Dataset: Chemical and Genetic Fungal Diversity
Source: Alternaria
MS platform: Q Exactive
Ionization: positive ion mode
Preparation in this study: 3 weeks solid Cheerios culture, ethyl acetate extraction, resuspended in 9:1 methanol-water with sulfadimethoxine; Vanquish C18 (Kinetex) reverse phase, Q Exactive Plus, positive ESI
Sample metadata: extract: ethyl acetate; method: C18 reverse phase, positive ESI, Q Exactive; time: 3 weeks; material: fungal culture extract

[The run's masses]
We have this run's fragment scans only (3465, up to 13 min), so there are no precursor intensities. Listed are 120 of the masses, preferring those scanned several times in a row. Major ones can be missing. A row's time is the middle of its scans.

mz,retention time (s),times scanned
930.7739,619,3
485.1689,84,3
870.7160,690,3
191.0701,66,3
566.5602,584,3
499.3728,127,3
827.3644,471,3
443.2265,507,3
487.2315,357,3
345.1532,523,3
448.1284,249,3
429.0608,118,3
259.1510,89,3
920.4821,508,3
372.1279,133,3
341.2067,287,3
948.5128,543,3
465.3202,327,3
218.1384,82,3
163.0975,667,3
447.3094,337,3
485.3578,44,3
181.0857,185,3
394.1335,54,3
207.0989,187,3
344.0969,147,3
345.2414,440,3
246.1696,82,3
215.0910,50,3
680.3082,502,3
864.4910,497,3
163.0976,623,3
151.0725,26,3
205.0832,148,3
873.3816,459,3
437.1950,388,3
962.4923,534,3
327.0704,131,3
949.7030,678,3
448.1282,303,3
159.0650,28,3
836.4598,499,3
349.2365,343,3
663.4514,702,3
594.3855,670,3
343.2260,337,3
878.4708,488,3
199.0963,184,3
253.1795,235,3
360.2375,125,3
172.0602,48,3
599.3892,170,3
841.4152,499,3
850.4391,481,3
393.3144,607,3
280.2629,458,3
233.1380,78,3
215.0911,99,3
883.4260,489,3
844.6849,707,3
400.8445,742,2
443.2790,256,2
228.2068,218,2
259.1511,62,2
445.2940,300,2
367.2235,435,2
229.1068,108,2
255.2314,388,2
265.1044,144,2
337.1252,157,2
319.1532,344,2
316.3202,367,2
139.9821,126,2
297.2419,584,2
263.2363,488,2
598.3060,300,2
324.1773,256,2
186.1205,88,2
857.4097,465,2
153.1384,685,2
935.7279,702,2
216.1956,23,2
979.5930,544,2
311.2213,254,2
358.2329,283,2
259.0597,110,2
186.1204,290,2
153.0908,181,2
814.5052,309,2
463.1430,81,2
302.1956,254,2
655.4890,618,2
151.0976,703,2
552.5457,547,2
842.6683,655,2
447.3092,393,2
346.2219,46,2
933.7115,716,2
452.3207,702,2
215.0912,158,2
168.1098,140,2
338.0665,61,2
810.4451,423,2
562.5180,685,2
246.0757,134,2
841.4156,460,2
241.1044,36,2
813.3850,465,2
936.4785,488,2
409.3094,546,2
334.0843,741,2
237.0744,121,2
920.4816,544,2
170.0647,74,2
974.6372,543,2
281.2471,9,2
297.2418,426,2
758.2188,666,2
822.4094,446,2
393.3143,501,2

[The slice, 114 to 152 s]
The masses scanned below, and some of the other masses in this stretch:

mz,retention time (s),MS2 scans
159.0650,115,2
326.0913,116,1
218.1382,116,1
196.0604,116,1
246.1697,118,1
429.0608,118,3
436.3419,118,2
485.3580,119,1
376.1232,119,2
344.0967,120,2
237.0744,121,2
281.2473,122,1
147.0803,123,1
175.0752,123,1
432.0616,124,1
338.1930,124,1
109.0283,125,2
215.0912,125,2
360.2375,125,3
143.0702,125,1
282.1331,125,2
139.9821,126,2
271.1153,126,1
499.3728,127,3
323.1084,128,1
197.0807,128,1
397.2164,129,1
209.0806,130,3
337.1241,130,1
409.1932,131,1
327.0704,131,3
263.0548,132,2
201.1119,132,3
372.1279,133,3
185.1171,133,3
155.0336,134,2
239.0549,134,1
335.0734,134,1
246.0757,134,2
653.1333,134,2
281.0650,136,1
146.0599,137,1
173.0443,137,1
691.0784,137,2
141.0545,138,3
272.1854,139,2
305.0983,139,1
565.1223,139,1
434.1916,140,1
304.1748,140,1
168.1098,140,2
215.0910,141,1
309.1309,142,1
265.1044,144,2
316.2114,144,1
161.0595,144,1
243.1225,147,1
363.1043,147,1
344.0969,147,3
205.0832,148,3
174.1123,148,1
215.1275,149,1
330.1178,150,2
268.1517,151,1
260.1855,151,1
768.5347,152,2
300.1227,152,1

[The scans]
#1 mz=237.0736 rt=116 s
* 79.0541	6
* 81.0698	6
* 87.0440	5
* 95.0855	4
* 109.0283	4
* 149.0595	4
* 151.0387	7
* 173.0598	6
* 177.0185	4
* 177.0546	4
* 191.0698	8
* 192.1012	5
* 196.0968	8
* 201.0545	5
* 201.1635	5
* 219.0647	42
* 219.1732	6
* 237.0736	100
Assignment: Tentative composition C10H14NaO5+. This ion alone may not settle the call.

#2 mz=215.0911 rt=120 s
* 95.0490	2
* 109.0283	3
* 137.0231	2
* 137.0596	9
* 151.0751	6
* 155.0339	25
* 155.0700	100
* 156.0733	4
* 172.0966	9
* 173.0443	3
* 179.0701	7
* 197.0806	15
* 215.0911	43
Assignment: C10H15O5+; most likely C10H14O5 as [M+H]+. No structure assigned. (p = 0.94).
Annotated peaks: 215.0911 precursor; 197.0806 C10H13O4+ (loss of H2O); 179.0701 C10H11O3+ (loss of 2 H2O); 155.0700 C8H11O3+ (loss of C2H4O2); 155.0339 C7H7O4+ (loss of C3H8O); 151.0751 C9H11O2+ (loss of CH2O2 + H2O); 137.0596 C8H9O2+ (loss of C2H6O3)

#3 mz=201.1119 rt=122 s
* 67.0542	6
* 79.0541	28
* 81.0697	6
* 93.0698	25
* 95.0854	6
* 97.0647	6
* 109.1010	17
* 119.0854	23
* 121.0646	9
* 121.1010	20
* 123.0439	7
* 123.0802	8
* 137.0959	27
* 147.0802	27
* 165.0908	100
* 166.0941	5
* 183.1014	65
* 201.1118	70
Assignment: C10H17O4+; most likely C10H16O4 as [M+H]+. No structure assigned. (p = 0.93).
Annotated peaks: 201.1118 precursor; 183.1014 C10H15O3+ (loss of H2O); 165.0908 C10H13O2+ (loss of 2 H2O); 147.0802 C10H11O+ (loss of 3 H2O); 137.0959 C9H13O+ (loss of CH2O2 + H2O); 123.0802 C8H11O+ (loss of C2H6O3); 123.0439 C7H7O2+; 121.0646 C8H9O+; 119.0854 C9H11+; 109.1010 C8H13+ (loss of C2H4O4); 97.0647 C6H9O+ (loss of C4H8O3); 95.0854 C7H11+ (loss of C3H6O4); 93.0698 C7H9+ (loss of C3H8O4); 81.0697 C6H9+ (loss of C4H8O4); 79.0541 C6H7+ (loss of C4H10O4); 67.0542 C5H7+ (loss of C5H10O4)

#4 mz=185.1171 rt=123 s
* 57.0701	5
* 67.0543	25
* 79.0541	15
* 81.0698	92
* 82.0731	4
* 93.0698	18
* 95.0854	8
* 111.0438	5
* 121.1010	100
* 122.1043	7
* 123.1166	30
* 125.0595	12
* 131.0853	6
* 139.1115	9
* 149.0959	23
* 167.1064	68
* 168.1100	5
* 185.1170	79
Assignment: C10H17O3+; most likely C10H16O3 as [M+H]+. No structure assigned. (p = 0.94).
Annotated peaks: 185.1170 precursor; 167.1064 C10H15O2+ (loss of H2O); 149.0959 C10H13O+ (loss of 2 H2O); 139.1115 C9H15O+ (loss of CH2O2); 131.0853 C10H11+ (loss of 3 H2O); 125.0595 C7H9O2+ (loss of C3H8O); 123.1166 C9H15+ (loss of CH2O3); 111.0438 C6H7O2+ (loss of C4H10O); 95.0854 C7H11+ (loss of C3H6O3); 93.0698 C7H9+ (loss of C3H8O3); 81.0698 C6H9+ (loss of C4H8O3); 79.0541 C6H7+ (loss of C4H10O3); 67.0543 C5H7+ (loss of C5H10O3); 57.0701 C4H9+ (loss of C6H8O3)

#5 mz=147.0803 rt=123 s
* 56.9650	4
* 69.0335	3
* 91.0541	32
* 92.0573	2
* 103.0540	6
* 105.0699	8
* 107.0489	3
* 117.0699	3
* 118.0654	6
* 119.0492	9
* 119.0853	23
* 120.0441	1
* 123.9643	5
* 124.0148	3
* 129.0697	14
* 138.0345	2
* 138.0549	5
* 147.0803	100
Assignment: Composition C10H11O+; not identified further. (p = 1.00).
Annotated peaks: 147.0803 precursor; 129.0697 C10H9+ (loss of H2O); 119.0853 C9H11+ (loss of CO); 119.0492 C8H7O+ (loss of C2H4); 117.0699 C9H9+ (loss of CH2O); 107.0489 C7H7O+ (loss of C3H4); 105.0699 C8H9+ (loss of C2H2O); 103.0540 C8H7+ (loss of C2H4O); 91.0541 C7H7+ (loss of C3H4O); 69.0335 C4H5O+ (loss of C6H6)

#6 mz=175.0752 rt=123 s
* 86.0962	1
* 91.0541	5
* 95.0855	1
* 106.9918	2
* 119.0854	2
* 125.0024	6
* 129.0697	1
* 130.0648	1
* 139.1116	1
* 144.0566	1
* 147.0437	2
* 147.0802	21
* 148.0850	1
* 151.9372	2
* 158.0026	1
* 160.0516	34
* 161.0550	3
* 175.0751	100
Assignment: Composition C11H11O2+; not identified further. (p = 1.00).
Annotated peaks: 175.0751 precursor; 160.0516 C10H8O2+•; 147.0802 C10H11O+ (loss of CO); 147.0437 C9H7O2+ (loss of C2H4); 119.0854 C9H11+ (loss of C2O2); 91.0541 C7H7+ (loss of C4H4O2)

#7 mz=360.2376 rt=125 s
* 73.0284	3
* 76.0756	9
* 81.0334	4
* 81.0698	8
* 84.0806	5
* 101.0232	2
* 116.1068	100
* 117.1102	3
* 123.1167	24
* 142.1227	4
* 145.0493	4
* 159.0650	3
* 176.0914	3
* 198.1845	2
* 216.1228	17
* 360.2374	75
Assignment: C18H34NO6+; most likely C18H33NO6 as [M+H]+. No structure assigned. (p = 0.95).
Annotated peaks: 360.2374 precursor; 216.1228 C10H18NO4+ (loss of C8H16O2); 145.0493 C6H9O4+; 123.1167 C9H15+; 116.1068 C6H14NO+; 84.0806 C5H10N+; 81.0698 C6H9+; 76.0756 C3H10NO+

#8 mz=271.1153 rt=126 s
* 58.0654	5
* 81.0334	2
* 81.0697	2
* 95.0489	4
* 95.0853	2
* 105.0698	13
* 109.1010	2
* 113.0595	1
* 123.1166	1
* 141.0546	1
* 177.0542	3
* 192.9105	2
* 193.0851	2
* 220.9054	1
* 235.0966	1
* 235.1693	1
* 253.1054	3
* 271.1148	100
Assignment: Tentative composition C11H20NaO6+. This ion alone may not settle the call. (p = 0.78).
Annotated peaks: 271.1148 precursor; 193.0851 C11H13O3+; 141.0546 C7H9O3+; 123.1166 C9H15+ (loss of C2H5NaO6); 113.0595 C6H9O2+ (loss of C5H11NaO4); 109.1010 C8H13+ (loss of C3H7NaO6); 105.0698 C8H9+; 95.0853 C7H11+ (loss of C4H9NaO6); 95.0489 C6H7O+; 81.0697 C6H9+ (loss of C5H11NaO6); 81.0334 C5H5O+

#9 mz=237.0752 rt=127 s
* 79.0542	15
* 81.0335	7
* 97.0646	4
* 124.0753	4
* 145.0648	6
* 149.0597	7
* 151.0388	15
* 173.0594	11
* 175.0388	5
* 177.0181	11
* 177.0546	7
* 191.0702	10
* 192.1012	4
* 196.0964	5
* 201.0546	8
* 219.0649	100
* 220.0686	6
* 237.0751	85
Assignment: Composition C12H13O5+; not identified further. (p = 1.00).
Annotated peaks: 237.0751 precursor; 219.0649 C12H11O4+ (loss of H2O); 201.0546 C12H9O3+ (loss of 2 H2O); 191.0702 C11H11O3+ (loss of CH2O2); 177.0546 C10H9O3+ (loss of C2H4O2); 177.0181 C9H5O4+ (loss of C3H8O); 175.0388 C10H7O3+ (loss of C2H6O2); 173.0594 C11H9O2+ (loss of CH2O2 + H2O); 151.0388 C8H7O3+ (loss of C4H6O2); 149.0597 C9H9O2+ (loss of C3H4O3); 145.0648 C10H9O+ (loss of C2H4O4); 97.0646 C6H9O+ (loss of C6H4O4); 81.0335 C5H5O+ (loss of C7H8O4); 79.0542 C6H7+ (loss of C6H6O5)

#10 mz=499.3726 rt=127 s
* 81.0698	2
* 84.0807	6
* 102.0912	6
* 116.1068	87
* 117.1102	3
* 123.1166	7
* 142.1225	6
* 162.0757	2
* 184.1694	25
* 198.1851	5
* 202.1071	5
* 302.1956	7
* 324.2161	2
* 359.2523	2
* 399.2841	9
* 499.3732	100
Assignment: C27H51N2O6+; most likely C27H50N2O6 as [M+H]+. No structure assigned. (p = 0.94).
Annotated peaks: 499.3732 precursor; 399.2841 C21H39N2O5+ (loss of C6H12O); 302.1956 C15H28NO5+ (loss of C12H23NO); 202.1071 C9H16NO4+; 198.1851 C12H24NO+; 184.1694 C11H22NO+; 142.1225 C8H16NO+; 123.1166 C9H15+; 116.1068 C6H14NO+; 102.0912 C5H12NO+; 84.0807 C5H10N+

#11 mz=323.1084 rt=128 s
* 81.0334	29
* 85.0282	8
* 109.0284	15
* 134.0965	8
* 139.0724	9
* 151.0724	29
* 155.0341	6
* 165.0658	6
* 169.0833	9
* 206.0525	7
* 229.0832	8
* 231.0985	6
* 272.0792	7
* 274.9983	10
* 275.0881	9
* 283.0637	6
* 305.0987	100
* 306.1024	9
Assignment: Neutral losses: H2O to 305.0987. Fragments with one fitting formula: 155.0341 C7H7O4+, 109.0284 C6H5O2+, 85.0282 C4H5O2+, 81.0334 C5H5O+. Ranked ion formulas (unconfirmed): C14H20NaO7+ 0.43. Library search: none.

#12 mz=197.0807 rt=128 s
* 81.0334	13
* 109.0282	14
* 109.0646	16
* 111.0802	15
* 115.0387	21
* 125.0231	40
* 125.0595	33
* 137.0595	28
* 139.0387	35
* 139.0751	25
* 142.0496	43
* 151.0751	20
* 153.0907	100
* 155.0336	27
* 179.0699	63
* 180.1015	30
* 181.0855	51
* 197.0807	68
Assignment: Composition C10H13O4+; not identified further. (p = 0.99).
Annotated peaks: 197.0807 precursor; 179.0699 C10H11O3+ (loss of H2O); 155.0336 C7H7O4+ (loss of C3H6); 153.0907 C9H13O2+ (loss of CO2); 151.0751 C9H11O2+ (loss of CH2O2); 139.0751 C8H11O2+ (loss of C2H2O2); 139.0387 C7H7O3+ (loss of C3H6O); 137.0595 C8H9O2+ (loss of C2H4O2); 125.0595 C7H9O2+ (loss of C3H4O2); 125.0231 C6H5O3+ (loss of C4H8O); 115.0387 C5H7O3+ (loss of C5H6O); 111.0802 C7H11O+ (loss of C3H2O3); 109.0646 C7H9O+ (loss of C3H4O3); 109.0282 C6H5O2+ (loss of C4H8O2); 81.0334 C5H5O+ (loss of C5H8O3)

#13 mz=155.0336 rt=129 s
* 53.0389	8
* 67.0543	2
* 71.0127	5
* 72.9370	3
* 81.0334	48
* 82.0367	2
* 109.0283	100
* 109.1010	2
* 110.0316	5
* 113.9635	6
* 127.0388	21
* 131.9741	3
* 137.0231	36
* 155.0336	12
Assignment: Composition C7H7O4+; not identified further. (p = 1.00).
Annotated peaks: 155.0336 precursor; 137.0231 C7H5O3+ (loss of H2O); 127.0388 C6H7O3+ (loss of CO); 109.0283 C6H5O2+ (loss of CH2O2); 81.0334 C5H5O+ (loss of C2H2O3); 71.0127 C3H3O2+ (loss of C4H4O2); 53.0389 C4H5+ (loss of C3H2O4)

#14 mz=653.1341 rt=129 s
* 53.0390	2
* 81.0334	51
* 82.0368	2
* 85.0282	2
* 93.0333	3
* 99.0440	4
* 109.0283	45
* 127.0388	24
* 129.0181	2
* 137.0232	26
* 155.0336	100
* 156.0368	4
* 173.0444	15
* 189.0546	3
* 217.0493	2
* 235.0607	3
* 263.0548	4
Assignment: Level 4: C28H28O18 | [M+H]+.
Annotated peaks: 173.0444 C7H9O5+; 155.0336 C7H7O4+; 137.0232 C7H5O3+; 127.0388 C6H7O3+; 109.0283 C6H5O2+; 81.0334 C5H5O+

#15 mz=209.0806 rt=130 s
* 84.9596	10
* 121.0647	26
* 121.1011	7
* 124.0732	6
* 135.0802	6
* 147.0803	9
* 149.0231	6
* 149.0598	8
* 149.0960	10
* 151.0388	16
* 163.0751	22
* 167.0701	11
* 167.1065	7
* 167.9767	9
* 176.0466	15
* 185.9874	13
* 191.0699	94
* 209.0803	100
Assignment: Composition C11H13O4+; not identified further. (p = 1.00).
Annotated peaks: 209.0803 precursor; 191.0699 C11H11O3+ (loss of H2O); 176.0466 C10H8O3+•; 167.0701 C9H11O3+ (loss of C2H2O); 163.0751 C10H11O2+ (loss of CH2O2); 151.0388 C8H7O3+ (loss of C3H6O); 149.0598 C9H9O2+ (loss of C2H4O2); 149.0231 C8H5O3+ (loss of C3H8O); 147.0803 C10H11O+ (loss of CH2O3); 135.0802 C9H11O+ (loss of C2H2O3); 121.0647 C8H9O+ (loss of C3H4O3)

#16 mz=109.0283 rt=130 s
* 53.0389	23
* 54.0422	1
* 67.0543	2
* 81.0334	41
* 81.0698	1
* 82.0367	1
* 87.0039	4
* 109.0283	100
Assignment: Composition C6H5O2+; not identified further. (p = 1.00).
Annotated peaks: 109.0283 precursor; 81.0334 C5H5O+ (loss of CO); 53.0389 C4H5+ (loss of C2O2)
Possible structures (probability): 0.27 1,4-benzoquinone, O=C1C=CC(=O)C=C1 as [M+H]+; 0.10 5-Hydroxymethyl-2-furancarboxaldehyde, O=Cc1ccc(CO)o1 as [M+H-H2O]+; 0.06 1,2-Benzoquinone, O=C1C=CC=CC1=O as [M+H]+; 0.57 not listed

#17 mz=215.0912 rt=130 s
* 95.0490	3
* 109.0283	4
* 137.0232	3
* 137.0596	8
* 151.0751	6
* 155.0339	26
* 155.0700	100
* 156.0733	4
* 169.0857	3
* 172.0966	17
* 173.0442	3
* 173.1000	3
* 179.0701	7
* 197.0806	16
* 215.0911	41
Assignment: C10H15O5+; most likely C10H14O5 as [M+H]+. No structure assigned. (p = 0.94).
Annotated peaks: 215.0911 precursor; 197.0806 C10H13O4+ (loss of H2O); 179.0701 C10H11O3+ (loss of 2 H2O); 155.0700 C8H11O3+ (loss of C2H4O2); 155.0339 C7H7O4+ (loss of C3H8O); 151.0751 C9H11O2+ (loss of CH2O2 + H2O); 137.0596 C8H9O2+ (loss of C2H6O3); 109.0283 C6H5O2+ (loss of C4H10O3)

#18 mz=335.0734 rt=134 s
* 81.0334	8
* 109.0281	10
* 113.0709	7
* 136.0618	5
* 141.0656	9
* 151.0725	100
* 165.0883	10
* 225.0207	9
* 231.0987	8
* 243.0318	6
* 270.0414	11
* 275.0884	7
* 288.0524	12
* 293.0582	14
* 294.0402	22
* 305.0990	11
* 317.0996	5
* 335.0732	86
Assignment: Fragments with one fitting formula: 141.0656 C6H9N2O2+, 136.0618 C5H6N5+, 113.0709 C5H9N2O+, 109.0281 C6H5O2+, 81.0334 C5H5O+. No formula scored well. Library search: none.

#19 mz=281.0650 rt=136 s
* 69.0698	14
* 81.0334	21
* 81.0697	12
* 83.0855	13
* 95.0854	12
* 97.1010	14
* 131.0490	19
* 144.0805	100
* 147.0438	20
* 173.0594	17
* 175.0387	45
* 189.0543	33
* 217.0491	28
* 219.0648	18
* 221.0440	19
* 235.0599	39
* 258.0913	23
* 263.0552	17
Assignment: Composition C13H13O7+; not identified further. (p = 1.00).
Annotated peaks: 263.0552 C13H11O6+ (loss of H2O); 235.0599 C12H11O5+ (loss of CH2O2); 221.0440 C11H9O5+ (loss of C2H4O2); 219.0648 C12H11O4+ (loss of CH2O3); 217.0491 C12H9O4+ (loss of CH2O2 + H2O); 189.0543 C11H9O3+ (loss of C2H4O4); 175.0387 C10H7O3+ (loss of C3H6O4); 173.0594 C11H9O2+ (loss of C2H4O5); 147.0438 C9H7O2+ (loss of C4H6O5); 131.0490 C9H7O+ (loss of C4H6O6); 81.0697 C6H9+ (loss of C7H4O7); 81.0334 C5H5O+; 69.0698 C5H9+

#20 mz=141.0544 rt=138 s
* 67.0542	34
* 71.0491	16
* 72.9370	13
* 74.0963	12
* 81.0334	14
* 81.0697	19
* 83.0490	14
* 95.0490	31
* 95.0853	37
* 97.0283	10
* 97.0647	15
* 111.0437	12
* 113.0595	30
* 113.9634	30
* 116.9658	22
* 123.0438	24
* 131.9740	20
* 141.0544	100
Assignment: Neutral losses: H2O to 123.0438, CO to 113.0595, CH2O2 to 95.0490, C2H2O3 to 67.0542. Fragments with one fitting formula: 123.0438 C7H7O2+, 113.0595 C6H9O2+, 111.0437 C6H7O2+, 97.0647 C6H9O+, 97.0283 C5H5O2+, 95.0490 C6H7O+, 83.0490 C5H7O+, 81.0697 C6H9+, 81.0334 C5H5O+, 74.0963 C4H12N+, 71.0491 C4H7O+, 67.0542 C5H7+. No formula scored well. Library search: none.

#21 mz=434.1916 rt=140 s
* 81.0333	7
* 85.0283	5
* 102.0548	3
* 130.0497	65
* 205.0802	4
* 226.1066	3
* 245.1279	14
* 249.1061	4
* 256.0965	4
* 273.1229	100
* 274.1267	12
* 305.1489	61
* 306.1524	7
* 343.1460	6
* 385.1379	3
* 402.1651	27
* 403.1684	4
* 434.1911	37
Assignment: Tentative composition C21H28N3O7+. (p = 0.82).
Annotated peaks: 434.1911 precursor; 402.1651 C20H24N3O6+ (loss of CH4O); 305.1489 C16H21N2O4+ (loss of C5H7NO3); 273.1229 C15H17N2O3+ (loss of C6H11NO4); 245.1279 C14H17N2O2+ (loss of C7H11NO5); 130.0497 C5H8NO3+; 85.0283 C4H5O2+; 81.0333 C5H5O+

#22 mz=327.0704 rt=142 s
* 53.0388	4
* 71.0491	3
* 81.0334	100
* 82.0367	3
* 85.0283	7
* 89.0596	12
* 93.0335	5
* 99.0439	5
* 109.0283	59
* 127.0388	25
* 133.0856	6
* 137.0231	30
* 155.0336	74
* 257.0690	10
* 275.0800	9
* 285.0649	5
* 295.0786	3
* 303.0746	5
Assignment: Tentative composition C14H15O9+. (p = 0.56).
Annotated peaks: 155.0336 C7H7O4+ (loss of C7H8O5); 137.0231 C7H5O3+ (loss of C7H10O6); 127.0388 C6H7O3+; 109.0283 C6H5O2+; 99.0439 C5H7O2+; 93.0335 C6H5O+; 89.0596 C4H9O2+; 85.0283 C4H5O2+; 81.0334 C5H5O+; 53.0388 C4H5+

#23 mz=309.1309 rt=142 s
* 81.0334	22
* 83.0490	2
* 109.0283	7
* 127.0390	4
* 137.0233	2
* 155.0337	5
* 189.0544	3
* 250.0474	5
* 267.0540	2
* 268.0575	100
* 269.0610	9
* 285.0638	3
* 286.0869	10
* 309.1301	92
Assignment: Tentative composition C14H22NaO6+. A better scan would help confirm this.

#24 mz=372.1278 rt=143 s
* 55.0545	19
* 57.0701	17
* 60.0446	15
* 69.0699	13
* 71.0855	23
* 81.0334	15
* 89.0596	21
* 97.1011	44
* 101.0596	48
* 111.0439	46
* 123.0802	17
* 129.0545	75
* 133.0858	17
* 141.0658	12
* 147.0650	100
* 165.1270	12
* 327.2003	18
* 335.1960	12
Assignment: Tentative composition C16H22NO9+. A better scan would help confirm this. (p = 0.57).
Annotated peaks: 165.1270 C11H17O+; 147.0650 C6H11O4+; 133.0858 C6H13O3+; 129.0545 C6H9O3+; 123.0802 C8H11O+; 111.0439 C6H7O2+; 101.0596 C5H9O2+; 97.1011 C7H13+; 89.0596 C4H9O2+; 81.0334 C5H5O+; 71.0855 C5H11+; 69.0699 C5H9+; 60.0446 C2H6NO+; 57.0701 C4H9+; 55.0545 C4H7+

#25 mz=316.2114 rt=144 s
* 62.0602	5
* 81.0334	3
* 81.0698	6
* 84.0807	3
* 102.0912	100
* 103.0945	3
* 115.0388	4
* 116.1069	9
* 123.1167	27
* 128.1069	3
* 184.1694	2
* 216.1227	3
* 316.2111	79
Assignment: Tentatively COC(=O)CCC(=O)OCCN1C(C)(C)CC(O)CC1(C)C or a related isomer (C16H29NO5, [M+H]+). (p = 0.52). Class: Fatty Acyls.
Annotated peaks: 316.2111 precursor; 123.1167 C9H15+ (loss of C7H15NO5); 116.1069 C6H14NO+; 115.0388 C5H7O3+; 102.0912 C5H12NO+; 81.0698 C6H9+; 62.0602 C2H8NO+
Possible structures for C16H29NO5 [M+H]+ (probability): 0.21 COC(=O)CCC(=O)OCCN1C(C)(C)CC(O)CC1(C)C; 0.06 C=C(CC(=O)OC)OOCCN1C(C)(C)CC(O)CC1(C)C; 0.05 COC(=O)CCC(=O)OCCN1C(C)(C)CCC(O)C1(C)C; 0.03 COC(=O)CCC(=O)OC1CC(C)(C)N(CCO)C(C)(C)C1 (in silico); 0.65 not listed

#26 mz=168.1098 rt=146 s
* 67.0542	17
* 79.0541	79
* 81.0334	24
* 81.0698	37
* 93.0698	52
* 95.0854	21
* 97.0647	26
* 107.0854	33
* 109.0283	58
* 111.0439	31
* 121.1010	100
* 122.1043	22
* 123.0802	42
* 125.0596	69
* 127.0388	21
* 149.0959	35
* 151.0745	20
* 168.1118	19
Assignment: Composition C10H15O2+; not identified further. The selected precursor is its M+1 isotope peak. (p = 0.98)

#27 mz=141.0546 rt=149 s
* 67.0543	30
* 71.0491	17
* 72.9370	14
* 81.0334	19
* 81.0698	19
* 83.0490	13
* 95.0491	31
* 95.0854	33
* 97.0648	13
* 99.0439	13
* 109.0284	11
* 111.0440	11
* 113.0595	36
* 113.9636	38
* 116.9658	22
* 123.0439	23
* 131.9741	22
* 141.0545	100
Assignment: Neutral losses: H2O to 123.0439, CO to 113.0595, CH2O2 to 95.0491, C2H2O3 to 67.0543. Fragments with one fitting formula: 123.0439 C7H7O2+, 113.0595 C6H9O2+, 111.0440 C6H7O2+, 109.0284 C6H5O2+, 99.0439 C5H7O2+, 97.0648 C6H9O+, 95.0491 C6H7O+, 83.0490 C5H7O+, 81.0698 C6H9+, 81.0334 C5H5O+, 71.0491 C4H7O+, 67.0543 C5H7+. No formula scored well. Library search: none.

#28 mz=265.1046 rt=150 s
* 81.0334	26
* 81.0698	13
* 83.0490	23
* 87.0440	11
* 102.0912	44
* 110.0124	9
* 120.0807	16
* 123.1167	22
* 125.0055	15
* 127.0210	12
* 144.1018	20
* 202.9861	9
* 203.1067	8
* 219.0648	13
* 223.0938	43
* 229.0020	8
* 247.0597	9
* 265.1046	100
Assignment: Neutral losses: C2H2O to 223.0938. Fragments with one fitting formula: 144.1018 C7H14NO2+, 123.1167 C9H15+, 120.0807 C8H10N+, 102.0912 C5H12NO+, 87.0440 C4H7O2+, 83.0490 C5H7O+, 81.0698 C6H9+, 81.0334 C5H5O+. No formula scored well. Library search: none.

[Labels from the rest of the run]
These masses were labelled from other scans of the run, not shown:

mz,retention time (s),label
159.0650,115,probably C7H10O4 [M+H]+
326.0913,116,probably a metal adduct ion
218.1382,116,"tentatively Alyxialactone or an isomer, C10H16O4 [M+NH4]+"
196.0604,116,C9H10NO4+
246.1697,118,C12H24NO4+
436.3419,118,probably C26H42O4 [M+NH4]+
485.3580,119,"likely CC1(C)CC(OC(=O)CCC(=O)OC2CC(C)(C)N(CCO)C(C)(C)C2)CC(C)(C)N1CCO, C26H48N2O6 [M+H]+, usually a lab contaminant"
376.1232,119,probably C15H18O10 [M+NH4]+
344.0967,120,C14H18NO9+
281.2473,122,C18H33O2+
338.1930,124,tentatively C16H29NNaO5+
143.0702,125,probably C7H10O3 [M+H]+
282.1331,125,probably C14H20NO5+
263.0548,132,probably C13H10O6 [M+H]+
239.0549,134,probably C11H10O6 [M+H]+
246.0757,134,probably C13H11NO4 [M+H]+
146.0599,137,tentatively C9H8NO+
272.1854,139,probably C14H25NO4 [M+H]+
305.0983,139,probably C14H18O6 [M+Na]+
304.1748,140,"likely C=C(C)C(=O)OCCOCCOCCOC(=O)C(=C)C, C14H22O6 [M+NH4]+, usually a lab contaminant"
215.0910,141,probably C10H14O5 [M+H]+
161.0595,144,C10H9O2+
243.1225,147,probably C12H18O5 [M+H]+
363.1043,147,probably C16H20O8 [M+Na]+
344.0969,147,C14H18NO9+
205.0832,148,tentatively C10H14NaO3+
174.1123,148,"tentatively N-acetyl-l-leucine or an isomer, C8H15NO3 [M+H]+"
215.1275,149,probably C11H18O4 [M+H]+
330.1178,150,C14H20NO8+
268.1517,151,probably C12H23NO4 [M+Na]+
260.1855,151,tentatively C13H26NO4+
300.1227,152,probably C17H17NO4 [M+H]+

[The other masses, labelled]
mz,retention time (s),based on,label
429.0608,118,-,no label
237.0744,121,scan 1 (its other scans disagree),tentatively C10H14NaO5+
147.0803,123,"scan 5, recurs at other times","C10H11O+ (perhaps background, or a peak's tail)"
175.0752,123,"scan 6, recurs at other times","C11H11O2+ (perhaps background, or a peak's tail)"
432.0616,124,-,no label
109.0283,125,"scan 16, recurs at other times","C6H5O2+ (perhaps background, or a peak's tail)"
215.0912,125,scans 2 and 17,probably C10H14O5 [M+H]+
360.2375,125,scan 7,probably C18H33NO6 [M+H]+
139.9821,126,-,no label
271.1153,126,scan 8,tentatively C11H20NaO6+
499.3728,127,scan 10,probably C27H50N2O6 [M+H]+
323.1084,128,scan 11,no label
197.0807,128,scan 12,C10H13O4+
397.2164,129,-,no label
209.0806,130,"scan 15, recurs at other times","C11H13O4+ (perhaps background, or a peak's tail)"
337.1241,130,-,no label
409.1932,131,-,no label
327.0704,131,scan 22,tentatively C14H15O9+
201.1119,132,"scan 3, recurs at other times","probably C10H16O4 [M+H]+ (perhaps background, or a peak's tail)"
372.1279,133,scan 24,tentatively C16H22NO9+
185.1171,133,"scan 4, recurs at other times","probably C10H16O3 [M+H]+ (perhaps background, or a peak's tail)"
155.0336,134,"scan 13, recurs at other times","C7H7O4+ (perhaps background, or a peak's tail)"
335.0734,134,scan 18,no label
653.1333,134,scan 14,probably C28H28O18 [M+H]+
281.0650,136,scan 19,C13H13O7+
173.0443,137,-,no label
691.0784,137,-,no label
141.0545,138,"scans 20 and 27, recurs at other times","no label (perhaps background, or a peak's tail)"
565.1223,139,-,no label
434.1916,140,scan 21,tentatively C21H28N3O7+
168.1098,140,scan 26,perhaps an isotope peak of C10H15O2+
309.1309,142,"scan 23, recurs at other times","tentatively C14H22NaO6+ (perhaps background, or a peak's tail)"
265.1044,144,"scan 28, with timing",probably [M+Na]+ of the molecule that gives 243.1225 (C12H18O5)
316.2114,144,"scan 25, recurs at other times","tentatively COC(=O)CCC(=O)OCCN1C(C)(C)CC(O)CC1(C)C or an isomer, C16H29NO5 [M+H]+, usually a lab contaminant (perhaps background, or a peak's tail)"
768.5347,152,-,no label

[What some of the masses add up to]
- At 147 s, 2 masses probably come from one molecule, C12H18O5: 243.1225 [M+H]+ and 265.1044 [M+Na]+.